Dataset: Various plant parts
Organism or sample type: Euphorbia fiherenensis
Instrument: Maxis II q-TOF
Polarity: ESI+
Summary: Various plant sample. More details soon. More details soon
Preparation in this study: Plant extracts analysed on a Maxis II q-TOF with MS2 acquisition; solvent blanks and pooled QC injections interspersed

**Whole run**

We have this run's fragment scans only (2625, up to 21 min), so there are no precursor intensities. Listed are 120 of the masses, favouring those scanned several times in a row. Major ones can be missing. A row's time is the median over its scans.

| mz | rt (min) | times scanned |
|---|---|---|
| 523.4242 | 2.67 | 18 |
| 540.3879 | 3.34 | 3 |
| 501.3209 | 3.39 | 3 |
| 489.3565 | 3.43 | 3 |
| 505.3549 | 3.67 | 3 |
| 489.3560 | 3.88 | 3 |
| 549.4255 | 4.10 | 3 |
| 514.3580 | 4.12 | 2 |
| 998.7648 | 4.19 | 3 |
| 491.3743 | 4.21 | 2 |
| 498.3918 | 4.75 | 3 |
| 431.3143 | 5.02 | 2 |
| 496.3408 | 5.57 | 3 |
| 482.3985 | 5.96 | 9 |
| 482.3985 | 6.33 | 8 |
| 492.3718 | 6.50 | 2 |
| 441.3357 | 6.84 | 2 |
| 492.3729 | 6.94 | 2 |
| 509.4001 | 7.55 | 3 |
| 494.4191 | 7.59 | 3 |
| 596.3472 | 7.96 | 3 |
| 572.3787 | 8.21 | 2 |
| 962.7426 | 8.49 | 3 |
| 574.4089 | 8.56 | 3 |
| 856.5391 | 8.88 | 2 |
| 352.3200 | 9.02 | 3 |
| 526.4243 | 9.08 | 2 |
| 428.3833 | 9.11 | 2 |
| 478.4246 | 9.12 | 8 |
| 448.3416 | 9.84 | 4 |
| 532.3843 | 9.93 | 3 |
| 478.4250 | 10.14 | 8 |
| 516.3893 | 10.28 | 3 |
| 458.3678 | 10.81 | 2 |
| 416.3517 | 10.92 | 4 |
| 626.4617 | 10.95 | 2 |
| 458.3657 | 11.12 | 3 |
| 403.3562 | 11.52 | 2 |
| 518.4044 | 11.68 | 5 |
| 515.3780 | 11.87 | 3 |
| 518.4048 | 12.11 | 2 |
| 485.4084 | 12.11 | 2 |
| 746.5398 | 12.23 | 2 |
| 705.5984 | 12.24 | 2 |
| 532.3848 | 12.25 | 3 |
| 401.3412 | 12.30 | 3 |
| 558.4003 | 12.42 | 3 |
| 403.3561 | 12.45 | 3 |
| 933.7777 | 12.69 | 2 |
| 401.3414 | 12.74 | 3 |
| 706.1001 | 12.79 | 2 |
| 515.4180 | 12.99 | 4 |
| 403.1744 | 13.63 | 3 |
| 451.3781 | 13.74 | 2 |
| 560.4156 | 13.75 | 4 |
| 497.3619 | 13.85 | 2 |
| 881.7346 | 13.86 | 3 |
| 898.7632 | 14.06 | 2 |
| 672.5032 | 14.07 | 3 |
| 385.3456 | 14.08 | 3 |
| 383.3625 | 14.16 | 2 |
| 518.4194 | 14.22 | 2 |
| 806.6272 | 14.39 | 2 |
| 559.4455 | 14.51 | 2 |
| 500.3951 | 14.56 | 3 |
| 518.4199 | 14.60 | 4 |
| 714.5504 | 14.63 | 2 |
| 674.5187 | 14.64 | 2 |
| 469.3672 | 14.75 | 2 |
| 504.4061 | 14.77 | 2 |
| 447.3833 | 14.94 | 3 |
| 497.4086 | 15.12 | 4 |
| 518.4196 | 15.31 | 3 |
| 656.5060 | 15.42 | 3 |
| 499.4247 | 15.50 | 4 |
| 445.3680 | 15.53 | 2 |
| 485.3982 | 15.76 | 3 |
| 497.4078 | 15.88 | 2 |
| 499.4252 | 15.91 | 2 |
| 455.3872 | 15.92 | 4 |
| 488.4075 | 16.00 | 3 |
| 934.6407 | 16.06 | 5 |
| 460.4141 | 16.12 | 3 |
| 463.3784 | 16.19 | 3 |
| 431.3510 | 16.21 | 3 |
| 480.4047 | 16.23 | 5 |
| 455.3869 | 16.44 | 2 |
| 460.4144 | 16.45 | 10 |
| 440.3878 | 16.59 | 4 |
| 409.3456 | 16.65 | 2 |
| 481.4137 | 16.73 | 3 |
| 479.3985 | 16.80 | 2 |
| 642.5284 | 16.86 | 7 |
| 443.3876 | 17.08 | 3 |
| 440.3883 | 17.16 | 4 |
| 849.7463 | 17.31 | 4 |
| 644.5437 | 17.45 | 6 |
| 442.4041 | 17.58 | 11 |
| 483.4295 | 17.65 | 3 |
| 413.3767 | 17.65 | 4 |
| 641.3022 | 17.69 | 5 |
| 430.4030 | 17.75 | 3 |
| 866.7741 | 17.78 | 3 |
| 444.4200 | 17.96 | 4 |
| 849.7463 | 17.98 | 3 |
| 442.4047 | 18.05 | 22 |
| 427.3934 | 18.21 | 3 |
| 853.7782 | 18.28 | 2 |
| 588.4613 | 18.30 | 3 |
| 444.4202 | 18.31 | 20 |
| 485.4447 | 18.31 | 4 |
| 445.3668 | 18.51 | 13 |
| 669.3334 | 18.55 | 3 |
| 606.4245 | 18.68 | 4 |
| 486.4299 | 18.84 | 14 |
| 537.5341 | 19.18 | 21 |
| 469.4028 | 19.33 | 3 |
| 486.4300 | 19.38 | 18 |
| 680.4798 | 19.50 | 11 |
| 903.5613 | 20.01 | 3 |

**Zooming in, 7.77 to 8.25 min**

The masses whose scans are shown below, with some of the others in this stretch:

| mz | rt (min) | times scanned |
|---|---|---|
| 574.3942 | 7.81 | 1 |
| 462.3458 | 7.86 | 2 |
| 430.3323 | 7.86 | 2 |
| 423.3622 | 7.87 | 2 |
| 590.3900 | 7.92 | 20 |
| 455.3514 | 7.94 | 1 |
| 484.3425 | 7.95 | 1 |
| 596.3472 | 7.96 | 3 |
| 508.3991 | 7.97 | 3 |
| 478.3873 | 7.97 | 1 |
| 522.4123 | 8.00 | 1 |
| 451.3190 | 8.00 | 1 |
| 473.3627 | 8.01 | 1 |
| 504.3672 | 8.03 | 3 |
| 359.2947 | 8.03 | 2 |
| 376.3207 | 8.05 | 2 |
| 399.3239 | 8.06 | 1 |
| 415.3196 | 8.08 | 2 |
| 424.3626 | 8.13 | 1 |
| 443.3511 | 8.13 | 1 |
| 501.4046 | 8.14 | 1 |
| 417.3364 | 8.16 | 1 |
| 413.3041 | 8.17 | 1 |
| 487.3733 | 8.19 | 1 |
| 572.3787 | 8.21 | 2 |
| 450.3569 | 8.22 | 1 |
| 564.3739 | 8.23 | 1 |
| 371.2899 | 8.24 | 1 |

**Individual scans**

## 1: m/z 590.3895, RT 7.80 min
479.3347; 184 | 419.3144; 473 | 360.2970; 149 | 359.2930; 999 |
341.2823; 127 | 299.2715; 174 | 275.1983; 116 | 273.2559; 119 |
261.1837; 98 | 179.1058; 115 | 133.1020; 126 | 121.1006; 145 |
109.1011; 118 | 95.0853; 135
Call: Formula: undetermined. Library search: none.

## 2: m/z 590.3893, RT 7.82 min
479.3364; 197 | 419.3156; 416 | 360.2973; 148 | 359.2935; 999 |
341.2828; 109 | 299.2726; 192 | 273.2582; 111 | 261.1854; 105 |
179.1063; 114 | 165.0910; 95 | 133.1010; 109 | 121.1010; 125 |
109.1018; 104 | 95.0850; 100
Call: By mass alone: 109.1018 C8H13+. Formula: undetermined. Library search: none.

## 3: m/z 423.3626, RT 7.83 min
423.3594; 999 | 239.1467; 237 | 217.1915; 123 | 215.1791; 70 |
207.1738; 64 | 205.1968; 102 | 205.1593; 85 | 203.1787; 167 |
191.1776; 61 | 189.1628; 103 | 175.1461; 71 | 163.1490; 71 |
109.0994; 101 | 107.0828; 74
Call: Best ion formula, uncertain: C30H47O+. Estimated probability 0.78.
Annotated peaks: 423.3594 C30H47O+ precursor; 215.1791 C16H23+; 207.1738 C14H23O+; 205.1968 C15H25+; 205.1593 C14H21O+; 175.1461 C13H19+; 109.0994 C8H13+

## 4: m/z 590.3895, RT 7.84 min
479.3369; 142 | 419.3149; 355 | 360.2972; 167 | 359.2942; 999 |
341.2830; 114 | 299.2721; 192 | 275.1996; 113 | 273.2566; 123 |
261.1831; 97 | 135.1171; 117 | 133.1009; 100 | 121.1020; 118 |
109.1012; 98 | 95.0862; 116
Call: By mass alone: 95.0862 C7H11+. Formula: undetermined. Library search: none.

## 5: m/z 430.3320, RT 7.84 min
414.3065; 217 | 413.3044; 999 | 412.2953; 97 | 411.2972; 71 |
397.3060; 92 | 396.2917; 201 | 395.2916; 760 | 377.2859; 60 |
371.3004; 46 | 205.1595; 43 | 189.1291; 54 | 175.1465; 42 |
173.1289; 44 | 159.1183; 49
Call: The ion is C27H44NO3+. Estimated probability 0.99.
Annotated peaks: 413.3044 C27H41O3+ (NH3 lost); 396.2917 C26H38NO2+; 395.2916 C27H39O2+ (H2O + NH3 lost); 377.2859 C27H37O+ (2 H2O + NH3 lost); 205.1595 C14H21O+; 189.1291 C13H17O+; 175.1465 C13H19+; 159.1183 C12H15+

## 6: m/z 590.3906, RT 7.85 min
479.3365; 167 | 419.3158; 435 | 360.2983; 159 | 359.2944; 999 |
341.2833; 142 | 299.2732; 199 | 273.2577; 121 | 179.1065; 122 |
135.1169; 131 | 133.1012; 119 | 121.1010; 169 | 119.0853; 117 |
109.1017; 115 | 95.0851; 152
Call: By mass alone: 109.1017 C8H13+. Formula: undetermined. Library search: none.

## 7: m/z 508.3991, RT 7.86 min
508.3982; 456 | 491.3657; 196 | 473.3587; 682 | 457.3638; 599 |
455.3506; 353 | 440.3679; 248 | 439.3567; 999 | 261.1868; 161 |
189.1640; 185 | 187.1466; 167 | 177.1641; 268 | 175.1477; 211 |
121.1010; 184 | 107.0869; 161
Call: The ion is C30H54NO5+. Estimated probability 1.00.
Annotated peaks: 508.3982 C30H54NO5+ precursor; 473.3587 C30H49O4+ (H2O + NH3 lost); 455.3506 C30H47O3+ (2 H2O + NH3 lost); 440.3679 C26H50NO4+ (C4H4O lost); 261.1868 C17H25O2+; 187.1466 C14H19+; 175.1477 C13H19+; 107.0869 C8H11+

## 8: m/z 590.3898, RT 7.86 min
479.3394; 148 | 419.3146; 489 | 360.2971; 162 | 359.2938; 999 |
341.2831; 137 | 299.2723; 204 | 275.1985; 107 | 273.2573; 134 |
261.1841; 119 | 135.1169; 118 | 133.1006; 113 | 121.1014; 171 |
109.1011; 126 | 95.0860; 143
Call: By mass alone: 95.0860 C7H11+. Formula: undetermined. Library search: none.

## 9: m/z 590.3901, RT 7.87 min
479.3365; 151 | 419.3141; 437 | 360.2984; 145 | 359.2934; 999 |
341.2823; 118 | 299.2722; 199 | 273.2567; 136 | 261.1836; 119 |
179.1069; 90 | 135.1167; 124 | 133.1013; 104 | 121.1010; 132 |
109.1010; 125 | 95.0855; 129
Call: Formula: undetermined. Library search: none.

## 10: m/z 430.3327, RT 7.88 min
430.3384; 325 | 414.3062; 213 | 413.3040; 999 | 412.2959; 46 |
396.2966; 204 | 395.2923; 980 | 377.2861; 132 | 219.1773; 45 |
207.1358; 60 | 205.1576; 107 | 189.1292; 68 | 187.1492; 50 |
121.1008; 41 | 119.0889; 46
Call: Likely formula C27H40O3 ([M+NH4]+, ion C27H44NO3+). Estimated probability 0.95.
Annotated peaks: 413.3040 C27H41O3+ (NH3 lost); 395.2923 C27H39O2+ (H2O + NH3 lost); 377.2861 C27H37O+ (2 H2O + NH3 lost); 207.1358 C13H19O2+; 205.1576 C14H21O+; 189.1292 C13H17O+; 187.1492 C14H19+

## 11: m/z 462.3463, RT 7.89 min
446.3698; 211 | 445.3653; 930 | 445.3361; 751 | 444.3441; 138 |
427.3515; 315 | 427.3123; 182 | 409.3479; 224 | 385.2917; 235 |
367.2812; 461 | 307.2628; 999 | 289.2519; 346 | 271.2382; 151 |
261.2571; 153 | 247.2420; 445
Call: Losses from the precursor: H2O + NH3 to 427.3123. Formula: undetermined. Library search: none.

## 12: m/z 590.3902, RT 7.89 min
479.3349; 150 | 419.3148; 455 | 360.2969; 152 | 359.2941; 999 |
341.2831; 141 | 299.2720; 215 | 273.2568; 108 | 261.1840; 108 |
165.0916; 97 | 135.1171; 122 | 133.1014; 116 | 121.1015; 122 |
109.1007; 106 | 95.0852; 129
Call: By mass alone: 133.1014 C10H13+. Formula: undetermined. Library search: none.

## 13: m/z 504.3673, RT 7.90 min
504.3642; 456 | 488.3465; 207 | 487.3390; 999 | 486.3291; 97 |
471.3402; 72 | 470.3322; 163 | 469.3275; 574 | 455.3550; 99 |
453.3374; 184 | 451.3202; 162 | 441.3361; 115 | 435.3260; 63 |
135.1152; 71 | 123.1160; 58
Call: Likely formula C30H46O5 ([M+NH4]+, ion C30H50NO5+). Estimated probability 0.94.
Annotated peaks: 504.3642 C30H50NO5+ precursor; 487.3390 C30H47O5+ (NH3 lost); 469.3275 C30H45O4+ (H2O + NH3 lost); 451.3202 C30H43O3+ (2 H2O + NH3 lost); 441.3361 C29H45O3+ (CH5NO2 lost)

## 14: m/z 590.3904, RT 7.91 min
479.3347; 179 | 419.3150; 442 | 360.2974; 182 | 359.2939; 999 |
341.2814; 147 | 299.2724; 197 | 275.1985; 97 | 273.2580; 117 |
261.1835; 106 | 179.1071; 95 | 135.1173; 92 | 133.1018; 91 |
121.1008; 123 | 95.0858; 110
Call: Formula: undetermined. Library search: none.

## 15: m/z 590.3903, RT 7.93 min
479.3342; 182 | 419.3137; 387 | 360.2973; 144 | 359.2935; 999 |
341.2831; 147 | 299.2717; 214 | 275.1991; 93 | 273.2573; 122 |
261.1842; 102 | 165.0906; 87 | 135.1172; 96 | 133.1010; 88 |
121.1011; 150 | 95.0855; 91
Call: Formula: undetermined. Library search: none.

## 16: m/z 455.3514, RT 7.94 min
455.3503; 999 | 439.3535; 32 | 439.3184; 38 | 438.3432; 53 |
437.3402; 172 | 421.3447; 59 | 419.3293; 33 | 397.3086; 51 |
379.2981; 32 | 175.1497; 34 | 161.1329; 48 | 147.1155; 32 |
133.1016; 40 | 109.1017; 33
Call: Likely formula C30H46O3 ([M+H]+, ion C30H47O3+). Estimated probability 0.78.
Annotated peaks: 455.3503 C30H47O3+ precursor; 439.3184 C29H43O3+ (CH4 lost); 437.3402 C30H45O2+ (H2O lost); 419.3293 C30H43O+ (2 H2O lost); 397.3086 C27H41O2+ (C3H6O lost); 379.2981 C27H39O+ (C3H8O2 lost); 175.1497 C13H19+; 147.1155 C11H15+; 133.1016 C10H13+; 109.1017 C8H13+

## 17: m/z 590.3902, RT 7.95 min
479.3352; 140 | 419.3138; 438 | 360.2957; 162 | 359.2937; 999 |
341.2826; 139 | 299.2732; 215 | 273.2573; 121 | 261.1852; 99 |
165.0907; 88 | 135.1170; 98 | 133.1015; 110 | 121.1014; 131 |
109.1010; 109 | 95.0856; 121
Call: Formula: undetermined. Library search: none.

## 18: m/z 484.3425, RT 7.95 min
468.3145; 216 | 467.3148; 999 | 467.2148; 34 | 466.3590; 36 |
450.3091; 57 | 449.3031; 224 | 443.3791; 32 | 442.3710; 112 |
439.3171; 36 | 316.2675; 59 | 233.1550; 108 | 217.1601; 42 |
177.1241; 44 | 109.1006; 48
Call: Best ion formula, uncertain: C30H46NO4+. Estimated probability 0.57.
Annotated peaks: 468.3145 C29H42NO4+ (CH4 lost); 467.3148 C30H43O4+ (NH3 lost); 449.3031 C30H41O3+ (H2O + NH3 lost); 233.1550 C15H21O2+; 217.1601 C15H21O+; 109.1006 C8H13+

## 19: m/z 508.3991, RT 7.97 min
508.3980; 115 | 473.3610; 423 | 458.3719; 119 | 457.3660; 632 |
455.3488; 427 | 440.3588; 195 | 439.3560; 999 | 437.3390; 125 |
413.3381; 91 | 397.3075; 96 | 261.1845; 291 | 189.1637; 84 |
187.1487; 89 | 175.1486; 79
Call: Likely formula C30H50O5 ([M+NH4]+, ion C30H54NO5+).

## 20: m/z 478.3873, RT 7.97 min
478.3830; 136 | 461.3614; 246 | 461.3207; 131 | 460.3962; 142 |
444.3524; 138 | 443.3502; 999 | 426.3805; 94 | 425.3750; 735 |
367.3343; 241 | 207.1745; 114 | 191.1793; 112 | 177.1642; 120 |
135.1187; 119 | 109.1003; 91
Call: Best ion formula, uncertain: C29H52NO4+. Estimated probability 0.80.
Annotated peaks: 478.3830 C29H52NO4+ precursor; 461.3614 C29H49O4+ (NH3 lost); 443.3502 C29H47O3+ (H2O + NH3 lost); 367.3343 C27H43+; 207.1745 C14H23O+; 109.1003 C8H13+

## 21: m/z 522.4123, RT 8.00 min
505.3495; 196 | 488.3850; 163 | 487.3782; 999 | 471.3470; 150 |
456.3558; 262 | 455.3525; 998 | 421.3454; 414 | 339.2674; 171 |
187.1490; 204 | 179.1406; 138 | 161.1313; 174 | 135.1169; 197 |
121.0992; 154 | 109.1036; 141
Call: Likely formula C31H52O5 ([M+NH4]+, ion C31H56NO5+). Estimated probability 0.80.
Annotated peaks: 487.3782 C31H51O4+ (H2O + NH3 lost); 455.3525 C30H47O3+; 421.3454 C30H45O+; 187.1490 C14H19+; 179.1406 C12H19O+

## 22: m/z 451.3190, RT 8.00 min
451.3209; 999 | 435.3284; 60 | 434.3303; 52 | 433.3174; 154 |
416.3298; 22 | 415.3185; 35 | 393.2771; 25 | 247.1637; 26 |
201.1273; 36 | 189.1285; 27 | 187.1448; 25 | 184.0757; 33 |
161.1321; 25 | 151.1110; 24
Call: Formula: undetermined. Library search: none.

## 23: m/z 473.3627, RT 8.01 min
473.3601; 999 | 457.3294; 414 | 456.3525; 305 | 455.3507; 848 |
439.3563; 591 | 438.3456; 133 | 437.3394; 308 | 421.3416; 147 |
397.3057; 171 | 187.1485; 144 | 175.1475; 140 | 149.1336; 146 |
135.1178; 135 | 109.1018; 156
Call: The ion is C30H49O4+. A better scan would help confirm this. Estimated probability 0.94.
Annotated peaks: 473.3601 C30H49O4+ precursor; 457.3294 C29H45O4+ (CH4 lost); 455.3507 C30H47O3+ (H2O lost); 437.3394 C30H45O2+ (2 H2O lost); 397.3057 C27H41O2+ (C3H8O2 lost); 187.1485 C14H19+; 175.1475 C13H19+; 109.1018 C8H13+

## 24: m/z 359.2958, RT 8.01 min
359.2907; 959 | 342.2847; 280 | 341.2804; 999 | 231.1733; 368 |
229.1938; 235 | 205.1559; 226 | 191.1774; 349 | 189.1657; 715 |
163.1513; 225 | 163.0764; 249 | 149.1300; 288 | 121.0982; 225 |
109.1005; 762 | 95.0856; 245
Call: The ion is C24H39O2+. Estimated probability 1.00.
Annotated peaks: 359.2907 C24H39O2+ precursor; 341.2804 C24H37O+ (H2O lost); 231.1733 C16H23O+ (C8H16O lost); 229.1938 C17H25+ (C7H14O2 lost); 205.1559 C14H21O+ (C10H18O lost); 163.0764 C10H11O2+ (C14H28 lost); 109.1005 C8H13+; 95.0856 C7H11+

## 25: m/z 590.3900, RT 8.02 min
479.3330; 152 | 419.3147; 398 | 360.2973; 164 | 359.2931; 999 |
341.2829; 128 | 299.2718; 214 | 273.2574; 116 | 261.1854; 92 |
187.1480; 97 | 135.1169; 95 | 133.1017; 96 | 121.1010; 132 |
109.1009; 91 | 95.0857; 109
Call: Formula: undetermined. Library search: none.

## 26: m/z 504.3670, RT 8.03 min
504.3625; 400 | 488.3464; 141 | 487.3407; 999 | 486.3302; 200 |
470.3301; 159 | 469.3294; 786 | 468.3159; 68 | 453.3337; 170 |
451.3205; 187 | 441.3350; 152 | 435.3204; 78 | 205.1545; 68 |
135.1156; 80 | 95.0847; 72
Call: Likely formula C30H46O5 ([M+NH4]+, ion C30H50NO5+). Estimated probability 0.94.
Annotated peaks: 504.3625 C30H50NO5+ precursor; 487.3407 C30H47O5+ (NH3 lost); 469.3294 C30H45O4+ (H2O + NH3 lost); 451.3205 C30H43O3+ (2 H2O + NH3 lost); 441.3350 C29H45O3+ (CH5NO2 lost); 95.0847 C7H11+

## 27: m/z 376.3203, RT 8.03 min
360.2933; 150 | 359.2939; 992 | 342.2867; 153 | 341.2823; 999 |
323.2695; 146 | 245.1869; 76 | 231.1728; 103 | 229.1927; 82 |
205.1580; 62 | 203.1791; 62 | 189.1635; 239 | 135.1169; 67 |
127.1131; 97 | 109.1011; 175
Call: Likely formula C24H38O2 ([M+NH4]+, ion C24H42NO2+). Estimated probability 0.93.
Annotated peaks: 359.2939 C24H39O2+ (NH3 lost); 341.2823 C24H37O+ (H2O + NH3 lost); 323.2695 C24H35+ (2 H2O + NH3 lost); 245.1869 C17H25O+ (C7H17NO lost); 231.1728 C16H23O+ (C8H19NO lost); 229.1927 C17H25+ (C7H17NO2 lost); 205.1580 C14H21O+ (C10H21NO lost); 127.1131 C8H15O+; 109.1011 C8H13+

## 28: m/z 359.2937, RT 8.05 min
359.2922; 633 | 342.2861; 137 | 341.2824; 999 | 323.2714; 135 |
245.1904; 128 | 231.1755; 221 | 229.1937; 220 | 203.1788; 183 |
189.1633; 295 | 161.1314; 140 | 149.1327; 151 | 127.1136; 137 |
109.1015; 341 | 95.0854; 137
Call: Elutes with scan 27, and the two masses fit one molecule, C24H38O2, as [M+NH4]+ there and [M+H]+ here. The ion is then C24H39O2+.
Annotated peaks: 359.2922 C24H39O2+ precursor; 341.2824 C24H37O+ (H2O lost); 323.2714 C24H35+ (2 H2O lost); 245.1904 C17H25O+ (C7H14O lost); 231.1755 C16H23O+ (C8H16O lost); 229.1937 C17H25+ (C7H14O2 lost); 109.1015 C8H13+; 95.0854 C7H11+

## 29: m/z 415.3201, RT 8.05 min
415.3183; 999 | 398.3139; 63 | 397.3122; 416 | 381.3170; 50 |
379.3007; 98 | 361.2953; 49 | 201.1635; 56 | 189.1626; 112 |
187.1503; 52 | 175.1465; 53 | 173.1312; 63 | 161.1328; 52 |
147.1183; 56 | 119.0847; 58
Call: The ion is C27H43O3+. Estimated probability 0.98.
Annotated peaks: 415.3183 C27H43O3+ precursor; 397.3122 C27H41O2+ (H2O lost); 379.3007 C27H39O+ (2 H2O lost); 201.1635 C15H21+; 175.1465 C13H19+; 173.1312 C13H17+; 147.1183 C11H15+; 119.0847 C9H11+

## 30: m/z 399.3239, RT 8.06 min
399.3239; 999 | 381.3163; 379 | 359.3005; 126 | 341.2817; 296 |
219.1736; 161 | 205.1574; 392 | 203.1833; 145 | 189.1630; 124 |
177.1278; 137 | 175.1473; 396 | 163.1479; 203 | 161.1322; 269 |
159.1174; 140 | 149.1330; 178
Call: Likely formula C27H42O2 ([M+H]+, ion C27H43O2+). Estimated probability 0.82.
Annotated peaks: 399.3239 C27H43O2+ precursor; 381.3163 C27H41O+ (H2O lost); 341.2817 C24H37O+ (C3H6O lost); 219.1736 C15H23O+ (C12H20O lost); 205.1574 C14H21O+ (C13H22O lost); 177.1278 C12H17O+; 175.1473 C13H19+; 159.1174 C12H15+

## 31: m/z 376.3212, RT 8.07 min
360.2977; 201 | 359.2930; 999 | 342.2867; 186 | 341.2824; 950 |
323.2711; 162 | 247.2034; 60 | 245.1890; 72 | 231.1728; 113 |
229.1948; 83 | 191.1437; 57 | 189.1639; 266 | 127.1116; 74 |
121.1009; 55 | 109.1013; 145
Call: Likely formula C24H38O2 ([M+NH4]+, ion C24H42NO2+). Estimated probability 0.93.
Annotated peaks: 359.2930 C24H39O2+ (NH3 lost); 341.2824 C24H37O+ (H2O + NH3 lost); 323.2711 C24H35+ (2 H2O + NH3 lost); 247.2034 C17H27O+ (C7H15NO lost); 245.1890 C17H25O+ (C7H17NO lost); 231.1728 C16H23O+ (C8H19NO lost); 229.1948 C17H25+ (C7H17NO2 lost); 191.1437 C13H19O+ (C11H23NO lost); 127.1116 C8H15O+; 109.1013 C8H13+

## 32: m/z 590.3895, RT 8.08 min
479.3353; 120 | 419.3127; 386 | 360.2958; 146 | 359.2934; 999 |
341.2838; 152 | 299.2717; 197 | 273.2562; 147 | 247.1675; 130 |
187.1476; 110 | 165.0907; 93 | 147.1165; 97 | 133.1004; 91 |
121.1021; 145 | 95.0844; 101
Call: Formula: undetermined. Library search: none.

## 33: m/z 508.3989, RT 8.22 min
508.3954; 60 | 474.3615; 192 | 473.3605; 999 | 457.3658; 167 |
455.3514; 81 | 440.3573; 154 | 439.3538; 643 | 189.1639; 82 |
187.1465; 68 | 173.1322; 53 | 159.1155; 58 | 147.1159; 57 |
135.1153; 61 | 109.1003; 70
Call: Likely formula C30H50O5 ([M+NH4]+, ion C30H54NO5+).

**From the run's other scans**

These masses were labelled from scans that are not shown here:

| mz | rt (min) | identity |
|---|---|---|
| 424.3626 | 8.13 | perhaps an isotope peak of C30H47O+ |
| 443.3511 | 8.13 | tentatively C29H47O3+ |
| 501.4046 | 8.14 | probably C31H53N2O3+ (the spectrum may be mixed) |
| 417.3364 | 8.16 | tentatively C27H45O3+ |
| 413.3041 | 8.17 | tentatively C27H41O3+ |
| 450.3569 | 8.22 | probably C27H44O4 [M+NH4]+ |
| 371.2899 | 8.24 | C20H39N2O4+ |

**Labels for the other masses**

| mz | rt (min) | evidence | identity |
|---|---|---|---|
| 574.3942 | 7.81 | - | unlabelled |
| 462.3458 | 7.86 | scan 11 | unlabelled |
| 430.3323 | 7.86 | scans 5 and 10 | probably C27H40O3 [M+NH4]+ |
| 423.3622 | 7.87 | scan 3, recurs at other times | tentatively C30H47O+ (perhaps background, or a peak's tail) |
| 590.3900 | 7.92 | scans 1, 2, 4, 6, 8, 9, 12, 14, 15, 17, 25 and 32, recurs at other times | unlabelled (perhaps background, or a peak's tail) |
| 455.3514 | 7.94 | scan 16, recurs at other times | probably C30H46O3 [M+H]+ (perhaps background, or a peak's tail) |
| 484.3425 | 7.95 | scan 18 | tentatively C30H46NO4+ |
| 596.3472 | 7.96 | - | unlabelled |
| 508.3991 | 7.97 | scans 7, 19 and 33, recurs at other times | probably C30H50O5 [M+NH4]+ (perhaps background, or a peak's tail) |
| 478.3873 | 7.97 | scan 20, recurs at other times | tentatively C29H52NO4+ (perhaps background, or a peak's tail) |
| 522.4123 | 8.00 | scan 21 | probably C31H52O5 [M+NH4]+ |
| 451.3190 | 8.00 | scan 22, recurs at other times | unlabelled (perhaps background, or a peak's tail) |
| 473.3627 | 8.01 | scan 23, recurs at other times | probably C30H49O4+ (perhaps background, or a peak's tail) |
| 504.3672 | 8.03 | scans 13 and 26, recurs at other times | probably C30H46O5 [M+NH4]+ (perhaps background, or a peak's tail) |
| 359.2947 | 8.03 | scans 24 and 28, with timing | probably [M+H]+ of the molecule that gives 376.3207 (C24H38O2) |
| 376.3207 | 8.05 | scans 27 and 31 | probably C24H38O2 [M+NH4]+ |
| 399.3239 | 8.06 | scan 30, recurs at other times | probably C27H42O2 [M+H]+ (perhaps background, or a peak's tail) |
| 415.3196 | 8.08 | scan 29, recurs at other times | C27H43O3+ (perhaps background, or a peak's tail) |
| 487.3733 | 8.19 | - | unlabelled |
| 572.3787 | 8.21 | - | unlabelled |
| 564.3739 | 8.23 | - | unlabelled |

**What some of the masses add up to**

- At 8.05 min, 2 masses probably come from one molecule, C24H38O2: 376.3207 [M+NH4]+ and 359.2947 [M+H]+.